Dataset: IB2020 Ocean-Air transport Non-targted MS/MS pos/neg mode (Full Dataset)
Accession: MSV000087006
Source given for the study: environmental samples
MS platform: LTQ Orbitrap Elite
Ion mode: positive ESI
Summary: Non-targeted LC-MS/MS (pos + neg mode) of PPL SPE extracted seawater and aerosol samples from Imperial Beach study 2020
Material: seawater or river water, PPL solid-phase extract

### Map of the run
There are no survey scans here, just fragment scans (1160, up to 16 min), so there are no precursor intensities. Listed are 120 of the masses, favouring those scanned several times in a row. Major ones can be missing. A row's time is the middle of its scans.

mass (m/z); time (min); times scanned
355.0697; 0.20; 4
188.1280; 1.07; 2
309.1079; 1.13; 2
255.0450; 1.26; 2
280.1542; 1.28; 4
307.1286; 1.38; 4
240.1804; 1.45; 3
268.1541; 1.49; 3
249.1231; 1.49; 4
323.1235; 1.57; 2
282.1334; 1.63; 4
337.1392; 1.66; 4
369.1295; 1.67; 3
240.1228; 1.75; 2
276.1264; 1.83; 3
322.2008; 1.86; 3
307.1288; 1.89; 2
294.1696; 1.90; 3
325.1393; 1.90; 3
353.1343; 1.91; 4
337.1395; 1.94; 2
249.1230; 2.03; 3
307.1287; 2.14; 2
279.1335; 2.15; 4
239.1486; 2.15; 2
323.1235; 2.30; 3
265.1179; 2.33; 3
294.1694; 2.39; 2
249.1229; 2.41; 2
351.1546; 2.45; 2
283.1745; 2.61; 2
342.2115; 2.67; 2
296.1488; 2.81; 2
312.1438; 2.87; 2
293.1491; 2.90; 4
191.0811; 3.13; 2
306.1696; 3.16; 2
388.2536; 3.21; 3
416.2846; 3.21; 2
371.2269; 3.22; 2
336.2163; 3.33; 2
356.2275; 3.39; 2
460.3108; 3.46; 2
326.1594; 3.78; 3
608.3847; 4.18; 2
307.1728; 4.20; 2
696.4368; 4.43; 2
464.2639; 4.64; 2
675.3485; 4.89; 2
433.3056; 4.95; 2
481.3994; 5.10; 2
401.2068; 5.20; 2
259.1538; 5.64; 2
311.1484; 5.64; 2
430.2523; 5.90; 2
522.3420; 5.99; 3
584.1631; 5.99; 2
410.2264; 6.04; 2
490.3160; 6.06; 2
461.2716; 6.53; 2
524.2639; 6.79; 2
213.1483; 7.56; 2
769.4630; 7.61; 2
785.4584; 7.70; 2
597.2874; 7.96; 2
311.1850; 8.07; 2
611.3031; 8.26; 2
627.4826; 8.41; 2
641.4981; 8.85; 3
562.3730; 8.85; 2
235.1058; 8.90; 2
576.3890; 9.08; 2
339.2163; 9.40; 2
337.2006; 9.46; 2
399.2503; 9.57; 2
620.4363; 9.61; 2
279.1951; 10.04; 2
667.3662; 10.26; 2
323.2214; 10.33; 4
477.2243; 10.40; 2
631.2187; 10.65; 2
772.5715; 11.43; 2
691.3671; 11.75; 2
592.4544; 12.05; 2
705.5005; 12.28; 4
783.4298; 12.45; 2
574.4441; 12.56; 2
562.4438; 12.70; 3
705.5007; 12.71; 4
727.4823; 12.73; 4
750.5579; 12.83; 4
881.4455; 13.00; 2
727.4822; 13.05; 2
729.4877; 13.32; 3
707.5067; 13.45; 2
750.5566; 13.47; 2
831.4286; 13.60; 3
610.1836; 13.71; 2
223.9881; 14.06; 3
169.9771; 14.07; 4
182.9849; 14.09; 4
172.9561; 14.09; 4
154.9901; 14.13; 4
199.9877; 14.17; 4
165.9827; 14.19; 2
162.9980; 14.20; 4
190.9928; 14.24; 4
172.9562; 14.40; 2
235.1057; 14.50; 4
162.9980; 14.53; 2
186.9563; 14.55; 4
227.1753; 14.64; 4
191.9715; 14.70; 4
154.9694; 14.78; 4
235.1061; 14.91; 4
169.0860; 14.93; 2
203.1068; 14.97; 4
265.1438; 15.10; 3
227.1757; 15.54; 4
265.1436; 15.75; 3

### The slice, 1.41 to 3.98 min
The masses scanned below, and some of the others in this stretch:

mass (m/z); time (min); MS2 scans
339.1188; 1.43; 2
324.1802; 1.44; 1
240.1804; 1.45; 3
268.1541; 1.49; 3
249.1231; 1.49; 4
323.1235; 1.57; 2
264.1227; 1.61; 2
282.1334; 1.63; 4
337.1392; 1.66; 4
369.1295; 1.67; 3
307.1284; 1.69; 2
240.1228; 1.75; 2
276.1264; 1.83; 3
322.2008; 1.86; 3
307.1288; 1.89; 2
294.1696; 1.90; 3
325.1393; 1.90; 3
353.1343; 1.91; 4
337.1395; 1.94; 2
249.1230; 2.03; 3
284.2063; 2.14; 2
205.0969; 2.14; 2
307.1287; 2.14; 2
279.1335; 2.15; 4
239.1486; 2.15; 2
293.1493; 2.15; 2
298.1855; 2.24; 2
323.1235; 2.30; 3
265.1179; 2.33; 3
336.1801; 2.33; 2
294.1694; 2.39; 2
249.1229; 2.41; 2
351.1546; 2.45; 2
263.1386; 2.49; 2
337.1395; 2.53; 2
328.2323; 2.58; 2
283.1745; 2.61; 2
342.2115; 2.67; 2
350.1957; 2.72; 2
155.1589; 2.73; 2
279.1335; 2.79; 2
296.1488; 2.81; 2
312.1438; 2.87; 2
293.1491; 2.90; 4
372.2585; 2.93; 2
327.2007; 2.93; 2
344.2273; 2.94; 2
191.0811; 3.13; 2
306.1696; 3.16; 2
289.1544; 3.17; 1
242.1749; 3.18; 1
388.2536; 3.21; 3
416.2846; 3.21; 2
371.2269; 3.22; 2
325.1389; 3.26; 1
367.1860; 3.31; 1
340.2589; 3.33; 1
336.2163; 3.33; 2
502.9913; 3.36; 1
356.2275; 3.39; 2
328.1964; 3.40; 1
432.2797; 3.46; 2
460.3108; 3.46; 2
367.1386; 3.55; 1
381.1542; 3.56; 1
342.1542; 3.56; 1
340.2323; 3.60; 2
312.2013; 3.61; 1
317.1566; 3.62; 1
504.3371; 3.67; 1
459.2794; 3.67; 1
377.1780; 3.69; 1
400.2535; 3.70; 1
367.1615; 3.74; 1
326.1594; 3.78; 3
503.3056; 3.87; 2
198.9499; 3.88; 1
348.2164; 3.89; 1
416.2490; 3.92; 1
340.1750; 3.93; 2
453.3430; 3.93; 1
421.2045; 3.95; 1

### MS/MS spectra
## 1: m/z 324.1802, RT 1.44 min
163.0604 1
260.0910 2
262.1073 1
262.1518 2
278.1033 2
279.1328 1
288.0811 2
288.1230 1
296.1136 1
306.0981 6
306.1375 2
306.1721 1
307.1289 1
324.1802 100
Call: Ion formula probably C17H26NO5+. The call may need more than this one scan.

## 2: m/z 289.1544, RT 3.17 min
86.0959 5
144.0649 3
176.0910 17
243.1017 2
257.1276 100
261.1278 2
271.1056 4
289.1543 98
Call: Tentatively COC(=O)c1ccc(C)cc1C1=NC(C)(C(C)C)C(=O)N1 (C16H20N2O3, [M+H]+). Confidence 0.59.
Peaks:
- m/z 289.1543 C16H21N2O3+ precursor
- m/z 257.1276 C15H17N2O2+ (loss of CH4O)
- m/z 86.0959 C5H12N+
Ranked candidates for C16H20N2O3 [M+H]+:
- COC(=O)c1ccc(C)cc1C1=NC(C)(C(C)C)C(=O)N1: 0.59
- Imazamethabenz methyl (meta), COC(=O)c1cc(C)ccc1C1=NC(C)(C(C)C)C(=O)N1: 0.16
- Rollipyrrole, C=CC1=C(C)C(=O)NC1(C=C1NC(=O)C(CC)=C1C)OC: 0.06
- CCC1=C(C)C(=O)NC1=Cc1[nH]c(C)c(C(=O)OC)c1C: 0.04
- something else: 0.15

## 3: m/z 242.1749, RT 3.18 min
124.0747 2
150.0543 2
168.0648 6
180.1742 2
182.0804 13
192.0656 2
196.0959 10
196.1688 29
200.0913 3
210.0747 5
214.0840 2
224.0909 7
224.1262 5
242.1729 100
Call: Composition C13H24NO3+; not identified further. A better scan would help confirm this.

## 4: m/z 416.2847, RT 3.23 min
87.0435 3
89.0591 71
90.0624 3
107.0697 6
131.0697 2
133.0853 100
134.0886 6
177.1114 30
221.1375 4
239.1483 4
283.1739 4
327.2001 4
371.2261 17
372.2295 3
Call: Likely formula C18H38O9 ([M+NH4]+, ion C18H42NO9+). Confidence 0.84.
Peaks:
- m/z 371.2261 C16H35O9+ (loss of C2H7N)
- m/z 327.2001 C14H31O8+ (loss of C4H11NO)
- m/z 283.1739 C12H27O7+ (loss of C6H15NO2)
- m/z 177.1114 C8H17O4+
- m/z 133.0853 C6H13O3+
- m/z 107.0697 C4H11O3+
- m/z 89.0591 C4H9O2+
Ranked candidates for C18H38O9 [M+NH4]+:
- 3,6,9,12,15,18,21,24-octaoxahexacosan-1-ol, CCOCCOCCOCCOCCOCCOCCOCCOCCO: 0.41
- something else: 0.59

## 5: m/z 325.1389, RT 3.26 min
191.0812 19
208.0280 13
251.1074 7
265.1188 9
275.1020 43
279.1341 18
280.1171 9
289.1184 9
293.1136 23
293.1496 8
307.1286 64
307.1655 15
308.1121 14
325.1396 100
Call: Likely formula C15H20N2O6 ([M+H]+, ion C15H21N2O6+).

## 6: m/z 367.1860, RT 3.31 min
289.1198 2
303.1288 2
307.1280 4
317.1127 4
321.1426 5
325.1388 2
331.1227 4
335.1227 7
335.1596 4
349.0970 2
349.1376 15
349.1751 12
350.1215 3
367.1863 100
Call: Ion formula probably C21H28NaO4+.

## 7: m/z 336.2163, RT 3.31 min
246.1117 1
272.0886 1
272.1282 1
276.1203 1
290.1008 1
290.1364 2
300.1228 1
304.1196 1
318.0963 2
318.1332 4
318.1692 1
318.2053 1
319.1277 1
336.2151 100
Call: Probably not a sample metabolite as such: calcium adduct ion, CaC13H34N3O4+. Confidence 0.58.

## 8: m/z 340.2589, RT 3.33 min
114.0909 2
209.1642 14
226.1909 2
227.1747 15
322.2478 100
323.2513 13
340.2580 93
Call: [M+H]+ of C18H33N3O3, probably O=C1CCCCCNC(=O)CCCCCNC(=O)CCCCCN1. Confidence 0.75. Likely class: Lactams.
Peaks:
- m/z 340.2580 C18H34N3O3+ precursor
- m/z 322.2478 C18H32N3O2+ (loss of H2O)
- m/z 227.1747 C12H23N2O2+ (loss of C6H11NO)
- m/z 209.1642 C12H21N2O+ (loss of C6H13NO2)
Ranked candidates for C18H33N3O3 [M+H]+:
- O=C1CCCCCNC(=O)CCCCCNC(=O)CCCCCN1: 0.75
- something else: 0.25

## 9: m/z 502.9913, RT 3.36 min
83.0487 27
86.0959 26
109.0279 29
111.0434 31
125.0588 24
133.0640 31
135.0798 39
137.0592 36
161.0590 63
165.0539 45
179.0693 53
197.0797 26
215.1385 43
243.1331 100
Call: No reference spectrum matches. No confident formula. Low-mass fragments fit 137.0592 C8H9O2+, 135.0798 C9H11O+, 125.0588 C7H9O2+, 111.0434 C6H7O2+, 109.0279 C6H5O2+, 86.0959 C5H12N+, 83.0487 C5H7O+. Commonly read as 86.0959 (leucine or isoleucine immonium), though other structures fit.

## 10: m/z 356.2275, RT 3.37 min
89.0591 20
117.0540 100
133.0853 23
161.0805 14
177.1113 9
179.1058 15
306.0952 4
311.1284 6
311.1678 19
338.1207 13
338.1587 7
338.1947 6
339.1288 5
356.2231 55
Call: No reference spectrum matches. Candidate ion formulas, none certain: C15H34NO8+, score 0.68. Assuming C15H34NO8+: peaks explained: 311.1678 C13H27O8+, 179.1058 C11H15O2+, 177.1113 C8H17O4+, 161.0805 C7H13O4+, 133.0853 C6H13O3+, 117.0540 C5H9O3+, 89.0591 C4H9O2+. Losses from the precursor: C2H7N to 311.1678.

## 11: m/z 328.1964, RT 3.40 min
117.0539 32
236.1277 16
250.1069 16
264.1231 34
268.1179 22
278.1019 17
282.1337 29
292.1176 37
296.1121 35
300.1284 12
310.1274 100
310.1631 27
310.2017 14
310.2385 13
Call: Composition C13H30NO8+; not identified further. A better scan would help confirm this.

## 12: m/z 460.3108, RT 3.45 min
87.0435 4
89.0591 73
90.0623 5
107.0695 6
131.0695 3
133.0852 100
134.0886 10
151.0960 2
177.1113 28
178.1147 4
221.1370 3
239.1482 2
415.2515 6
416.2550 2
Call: Tentatively PEG-10EO, CCOCCOCCOCCOCCOCCOCCOCCOCCOCCO (C20H42O10, [M+NH4]+). Confidence 0.55. Likely class: Organooxygen compounds.
Peaks:
- m/z 415.2515 C18H39O10+ (loss of C2H7N)
- m/z 177.1113 C8H17O4+
- m/z 133.0852 C6H13O3+
- m/z 107.0695 C4H11O3+
- m/z 89.0591 C4H9O2+
- m/z 87.0435 C4H7O2+
Ranked candidates for C20H42O10 [M+NH4]+:
- PEG-10EO, CCOCCOCCOCCOCCOCCOCCOCCOCCOCCO: 0.55
- something else: 0.45

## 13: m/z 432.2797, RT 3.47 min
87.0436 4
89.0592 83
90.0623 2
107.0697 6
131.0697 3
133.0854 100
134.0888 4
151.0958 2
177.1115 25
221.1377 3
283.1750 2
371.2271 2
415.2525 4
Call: [M+NH4]+ of C18H38O10, probably Nonaethylene glycol, OCCOCCOCCOCCOCCOCCOCCOCCOCCO. Confidence 0.88.
Peaks:
- m/z 415.2525 C18H39O10+ (loss of NH3)
- m/z 177.1115 C8H17O4+ (piece *CCOCCOCCOCCO)
- m/z 133.0854 C6H13O3+ (piece *CCOCCOCCO)
- m/z 107.0697 C4H11O3+ (piece *OCCOCCO)
- m/z 89.0592 C4H9O2+ (piece *CCOCCO)
Ranked candidates for C18H38O10 [M+NH4]+:
- Nonaethylene glycol, OCCOCCOCCOCCOCCOCCOCCOCCOCCO: 0.88
- something else: 0.12

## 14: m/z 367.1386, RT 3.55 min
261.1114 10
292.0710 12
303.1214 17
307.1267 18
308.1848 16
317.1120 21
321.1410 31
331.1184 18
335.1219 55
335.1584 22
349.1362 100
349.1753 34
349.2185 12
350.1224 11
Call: Ion formula probably C18H23O8+. The call may need more than this one scan.

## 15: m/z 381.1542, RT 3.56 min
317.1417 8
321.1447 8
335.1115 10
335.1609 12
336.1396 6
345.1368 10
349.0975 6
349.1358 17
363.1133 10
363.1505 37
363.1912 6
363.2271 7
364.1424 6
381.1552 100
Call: Likely formula C19H24O8 ([M+H]+, ion C19H25O8+).

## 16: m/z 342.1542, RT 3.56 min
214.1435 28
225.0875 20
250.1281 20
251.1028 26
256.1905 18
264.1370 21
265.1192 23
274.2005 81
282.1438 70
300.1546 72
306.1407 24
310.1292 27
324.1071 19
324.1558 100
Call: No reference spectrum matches. No confident formula.

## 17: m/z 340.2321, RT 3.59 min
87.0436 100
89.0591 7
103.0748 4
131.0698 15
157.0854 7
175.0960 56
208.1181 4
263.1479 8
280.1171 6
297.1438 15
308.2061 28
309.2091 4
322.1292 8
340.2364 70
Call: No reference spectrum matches. Candidate ion formulas, none certain: C15H34NO7+, score 0.28. Low-mass fragments fit 131.0698 C6H11O3+, 89.0591 C4H9O2+, 87.0436 C4H7O2+.

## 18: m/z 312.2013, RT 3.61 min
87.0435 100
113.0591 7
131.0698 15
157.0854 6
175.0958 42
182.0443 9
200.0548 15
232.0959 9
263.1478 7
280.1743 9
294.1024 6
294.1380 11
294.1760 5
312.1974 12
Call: Likely formula C13H26O7 ([M+NH4]+, ion C13H30NO7+). A better scan would help confirm this. Confidence 0.89.
Peaks:
- m/z 312.1974 C13H30NO7+ precursor
- m/z 280.1743 C12H26NO6+ (loss of CH4O)
- m/z 263.1478 C12H23O6+
- m/z 157.0854 C8H13O3+
- m/z 131.0698 C6H11O3+
- m/z 113.0591 C6H9O2+
- m/z 87.0435 C4H7O2+

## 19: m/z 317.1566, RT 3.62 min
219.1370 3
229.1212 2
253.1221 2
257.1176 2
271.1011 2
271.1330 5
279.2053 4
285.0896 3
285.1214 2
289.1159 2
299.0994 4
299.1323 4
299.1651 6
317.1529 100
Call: Elutes with scan 18, and together they fit one molecule, C13H26O7, as [M+NH4]+ there and [M+Na]+ here. Without that clue: Probably not a sample metabolite as such: calcium adduct ion, CaC13H29N2O2S+. Confidence 0.65.

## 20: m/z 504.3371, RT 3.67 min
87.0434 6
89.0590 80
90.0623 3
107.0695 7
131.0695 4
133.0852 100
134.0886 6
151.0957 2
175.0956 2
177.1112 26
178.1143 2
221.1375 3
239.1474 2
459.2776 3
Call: Tentatively CCOCCOCCOCCOCCOCCOCCOCCOCCOCCOCCO (C22H46O11, [M+NH4]+). Confidence 0.64.
Peaks:
- m/z 177.1112 C8H17O4+
- m/z 133.0852 C6H13O3+
- m/z 107.0695 C4H11O3+
- m/z 89.0590 C4H9O2+
- m/z 87.0434 C4H7O2+
Ranked candidates for C22H46O11 [M+NH4]+:
- CCOCCOCCOCCOCCOCCOCCOCCOCCOCCOCCO: 0.64
- OCCOCCOCCOCCOCCCCOCCOCCOCCOCCOCCO: 0.03
- something else: 0.33

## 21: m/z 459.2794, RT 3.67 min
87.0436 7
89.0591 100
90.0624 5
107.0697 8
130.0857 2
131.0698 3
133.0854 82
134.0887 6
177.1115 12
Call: [M+H]+ of C20H42O11, probably decaethylene glycol, OCCOCCOCCOCCOCCOCCOCCOCCOCCOCCO. Confidence 0.71. Likely class: Organooxygen compounds.
Peaks:
- m/z 177.1115 C8H17O4+ (piece *CCOCCOCCOCCO)
- m/z 133.0854 C6H13O3+ (piece *CCOCCOCCO)
- m/z 107.0697 C4H11O3+ (piece *OCCOCCO)
- m/z 89.0591 C4H9O2+ (piece *CCOCCO)
- m/z 87.0436 C4H7O2+
Ranked candidates for C20H42O11 [M+H]+:
- decaethylene glycol, OCCOCCOCCOCCOCCOCCOCCOCCOCCOCCO: 0.71
- something else: 0.29

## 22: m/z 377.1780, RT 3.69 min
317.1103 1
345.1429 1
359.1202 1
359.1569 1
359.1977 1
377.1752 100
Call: Ion formula probably C15H30NaO9+. Another ion of the same compound would help confirm this.

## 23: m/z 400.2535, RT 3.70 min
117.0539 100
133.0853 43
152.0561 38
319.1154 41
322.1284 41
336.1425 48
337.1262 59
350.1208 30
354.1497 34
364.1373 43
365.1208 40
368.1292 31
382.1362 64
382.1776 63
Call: Composition C17H38NO9+; not identified further. A better scan would help confirm this.

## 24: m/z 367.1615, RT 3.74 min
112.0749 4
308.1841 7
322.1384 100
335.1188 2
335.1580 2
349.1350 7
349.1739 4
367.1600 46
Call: Ion formula probably C16H23N4O6+. A better scan would help confirm this. Confidence 0.74.
Peaks:
- m/z 367.1600 C16H23N4O6+ precursor
- m/z 322.1384 C15H20N3O5+ (loss of CH3NO)

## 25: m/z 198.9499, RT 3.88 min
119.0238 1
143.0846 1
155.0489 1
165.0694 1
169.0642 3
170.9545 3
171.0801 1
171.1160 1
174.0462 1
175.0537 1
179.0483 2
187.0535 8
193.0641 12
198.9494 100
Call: Composition C6H4BrN2O+; not identified further. Another ion of the same compound would help confirm this.

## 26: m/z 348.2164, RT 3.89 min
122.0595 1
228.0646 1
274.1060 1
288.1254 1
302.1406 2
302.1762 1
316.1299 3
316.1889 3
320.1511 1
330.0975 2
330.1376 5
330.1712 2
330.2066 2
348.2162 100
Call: Composition C20H30NO4+; not identified further. A better scan would help confirm this.

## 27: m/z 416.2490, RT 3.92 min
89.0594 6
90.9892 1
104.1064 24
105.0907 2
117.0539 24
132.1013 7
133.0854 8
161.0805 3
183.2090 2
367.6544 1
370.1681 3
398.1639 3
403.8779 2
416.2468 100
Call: Composition C17H38NO10+; not identified further. A better scan would help confirm this. Confidence 0.96.
Peaks:
- m/z 416.2468 C17H38NO10+ precursor
- m/z 183.2090 C13H27+
- m/z 161.0805 C7H13O4+
- m/z 133.0854 C6H13O3+
- m/z 117.0539 C5H9O3+
- m/z 105.0907 C5H13O2+
- m/z 89.0594 C4H9O2+

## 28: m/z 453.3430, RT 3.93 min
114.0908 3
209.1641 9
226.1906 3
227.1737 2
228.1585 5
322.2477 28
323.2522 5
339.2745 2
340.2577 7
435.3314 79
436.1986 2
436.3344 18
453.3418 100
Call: Tentatively O=C1CCCCCNC(=O)CCCCCNC(=O)CCCCCNC(=O)CCCCCN1 (C24H44N4O4, [M+H]+). Confidence 0.65. Likely class: Lactams.
Peaks:
- m/z 453.3418 C24H45N4O4+ precursor
- m/z 435.3314 C24H43N4O3+ (loss of H2O)
- m/z 340.2577 C18H34N3O3+ (loss of C6H11NO)
- m/z 322.2477 C18H32N3O2+ (loss of C6H13NO2)
- m/z 228.1585 C12H22NO3+
- m/z 226.1906 C12H24N3O+
- m/z 209.1641 C12H21N2O+
Ranked candidates for C24H44N4O4 [M+H]+:
- O=C1CCCCCNC(=O)CCCCCNC(=O)CCCCCNC(=O)CCCCCN1: 0.65
- something else: 0.35

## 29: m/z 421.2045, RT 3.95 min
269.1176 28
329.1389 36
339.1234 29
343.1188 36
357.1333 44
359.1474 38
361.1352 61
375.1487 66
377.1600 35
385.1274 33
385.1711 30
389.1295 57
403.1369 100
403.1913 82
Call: Likely metal adduct ion. Confidence 0.61.

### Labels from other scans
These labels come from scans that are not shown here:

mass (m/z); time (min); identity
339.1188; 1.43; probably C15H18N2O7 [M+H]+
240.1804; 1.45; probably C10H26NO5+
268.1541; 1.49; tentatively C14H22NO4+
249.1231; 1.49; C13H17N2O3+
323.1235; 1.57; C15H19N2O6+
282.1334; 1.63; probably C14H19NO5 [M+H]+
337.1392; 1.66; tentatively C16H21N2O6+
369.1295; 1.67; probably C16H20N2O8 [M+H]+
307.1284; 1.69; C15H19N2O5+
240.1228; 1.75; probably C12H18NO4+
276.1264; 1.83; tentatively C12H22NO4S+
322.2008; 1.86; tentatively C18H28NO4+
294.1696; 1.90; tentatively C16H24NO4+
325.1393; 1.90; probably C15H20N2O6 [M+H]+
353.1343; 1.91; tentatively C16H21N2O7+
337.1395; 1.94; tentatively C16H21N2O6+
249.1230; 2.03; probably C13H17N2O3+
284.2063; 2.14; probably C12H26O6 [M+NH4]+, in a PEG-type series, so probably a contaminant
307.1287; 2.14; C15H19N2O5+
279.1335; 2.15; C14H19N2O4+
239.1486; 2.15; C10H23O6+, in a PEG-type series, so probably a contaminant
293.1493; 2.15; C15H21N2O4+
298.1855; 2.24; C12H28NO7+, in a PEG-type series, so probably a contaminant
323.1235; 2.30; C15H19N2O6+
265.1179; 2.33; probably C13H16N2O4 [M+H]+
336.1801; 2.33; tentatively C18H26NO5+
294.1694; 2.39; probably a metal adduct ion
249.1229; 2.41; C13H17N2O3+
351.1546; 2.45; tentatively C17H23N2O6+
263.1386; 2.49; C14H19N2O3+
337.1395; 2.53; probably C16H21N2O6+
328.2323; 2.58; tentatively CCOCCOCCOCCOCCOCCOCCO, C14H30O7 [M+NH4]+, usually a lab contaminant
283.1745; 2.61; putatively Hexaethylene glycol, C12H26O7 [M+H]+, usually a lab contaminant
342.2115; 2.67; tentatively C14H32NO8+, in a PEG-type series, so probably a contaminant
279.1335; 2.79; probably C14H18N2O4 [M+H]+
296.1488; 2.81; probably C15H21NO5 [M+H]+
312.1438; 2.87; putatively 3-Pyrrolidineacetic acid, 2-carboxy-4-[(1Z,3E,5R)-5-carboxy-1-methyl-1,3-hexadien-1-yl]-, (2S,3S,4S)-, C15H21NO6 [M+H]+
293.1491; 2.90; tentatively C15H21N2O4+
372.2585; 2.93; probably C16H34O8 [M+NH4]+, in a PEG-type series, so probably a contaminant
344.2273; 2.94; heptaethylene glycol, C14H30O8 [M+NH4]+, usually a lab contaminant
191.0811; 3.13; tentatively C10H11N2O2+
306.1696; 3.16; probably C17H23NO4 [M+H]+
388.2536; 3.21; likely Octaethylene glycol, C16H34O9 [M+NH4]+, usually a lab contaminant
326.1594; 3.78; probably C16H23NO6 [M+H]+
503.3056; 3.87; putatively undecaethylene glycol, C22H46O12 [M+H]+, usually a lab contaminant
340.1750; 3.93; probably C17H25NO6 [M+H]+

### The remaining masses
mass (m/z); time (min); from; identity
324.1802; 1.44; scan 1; tentatively C17H26NO5+
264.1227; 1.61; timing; probably [M+H-H2O]+ of the molecule that gives 282.1334 (C14H19NO5)
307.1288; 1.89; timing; probably [M+H-H2O]+ of the molecule that gives 325.1393 (C15H20N2O6)
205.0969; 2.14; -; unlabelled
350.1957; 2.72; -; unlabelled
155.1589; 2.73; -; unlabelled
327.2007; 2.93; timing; probably [M+H]+ of the molecule that gives 344.2273 (heptaethylene glycol), usually a lab contaminant
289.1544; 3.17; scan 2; tentatively COC(=O)c1ccc(C)cc1C1=NC(C)(C(C)C)C(=O)N1, C16H20N2O3 [M+H]+
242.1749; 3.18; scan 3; probably C13H24NO3+
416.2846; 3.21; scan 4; probably C18H38O9 [M+NH4]+, in a PEG-type series, so probably a contaminant
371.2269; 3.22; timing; probably [M+H]+ of the molecule that gives 388.2536 (likely Octaethylene glycol), usually a lab contaminant
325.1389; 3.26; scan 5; probably C15H20N2O6 [M+H]+
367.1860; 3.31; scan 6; tentatively C21H28NaO4+
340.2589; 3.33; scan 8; likely O=C1CCCCCNC(=O)CCCCCNC(=O)CCCCCN1, C18H33N3O3 [M+H]+, usually a lab contaminant
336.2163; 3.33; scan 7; probably a calcium adduct ion
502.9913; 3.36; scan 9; unlabelled
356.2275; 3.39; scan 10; unlabelled
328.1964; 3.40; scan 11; probably C13H30NO8+
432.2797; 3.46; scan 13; likely Nonaethylene glycol, C18H38O10 [M+NH4]+, usually a lab contaminant
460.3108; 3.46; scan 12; tentatively PEG-10EO, C20H42O10 [M+NH4]+, usually a lab contaminant
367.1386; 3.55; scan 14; tentatively C18H23O8+
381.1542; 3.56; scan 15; probably C19H24O8 [M+H]+
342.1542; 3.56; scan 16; unlabelled
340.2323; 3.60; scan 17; unlabelled
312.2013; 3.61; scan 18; probably C13H26O7 [M+NH4]+
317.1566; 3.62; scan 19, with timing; probably [M+Na]+ of the molecule that gives 312.2013 (C13H26O7)
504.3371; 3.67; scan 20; tentatively CCOCCOCCOCCOCCOCCOCCOCCOCCOCCOCCO, C22H46O11 [M+NH4]+, usually a lab contaminant
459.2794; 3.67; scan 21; likely decaethylene glycol, C20H42O11 [M+H]+, usually a lab contaminant
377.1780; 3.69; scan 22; tentatively C15H30NaO9+
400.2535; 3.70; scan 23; probably C17H38NO9+
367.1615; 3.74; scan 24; tentatively C16H23N4O6+
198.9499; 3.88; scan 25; probably C6H4BrN2O+
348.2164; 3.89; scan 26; probably C20H30NO4+
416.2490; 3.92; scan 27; probably C17H38NO10+
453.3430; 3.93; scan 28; tentatively O=C1CCCCCNC(=O)CCCCCNC(=O)CCCCCNC(=O)CCCCCN1, C24H44N4O4 [M+H]+, usually a lab contaminant
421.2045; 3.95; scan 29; probably a metal adduct ion

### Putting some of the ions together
- At 1.63 min, 2 masses probably come from one molecule, C14H19NO5: 282.1334 [M+H]+ and 264.1227 [M+H-H2O]+.
- At 1.90 min, 2 masses probably come from one molecule, C15H20N2O6: 325.1393 [M+H]+ and 307.1288 [M+H-H2O]+.
- At 2.94 min, 2 masses probably come from one molecule, heptaethylene glycol (C14H30O8), usually a lab contaminant: 344.2273 [M+NH4]+ and 327.2007 [M+H]+.
- At 3.21 min, 2 masses probably come from one molecule, likely Octaethylene glycol (C16H34O9), usually a lab contaminant: 388.2536 [M+NH4]+ and 371.2269 [M+H]+.
- At 3.61 min, 2 masses probably come from one molecule, C13H26O7: 312.2013 [M+NH4]+ and 317.1566 [M+Na]+.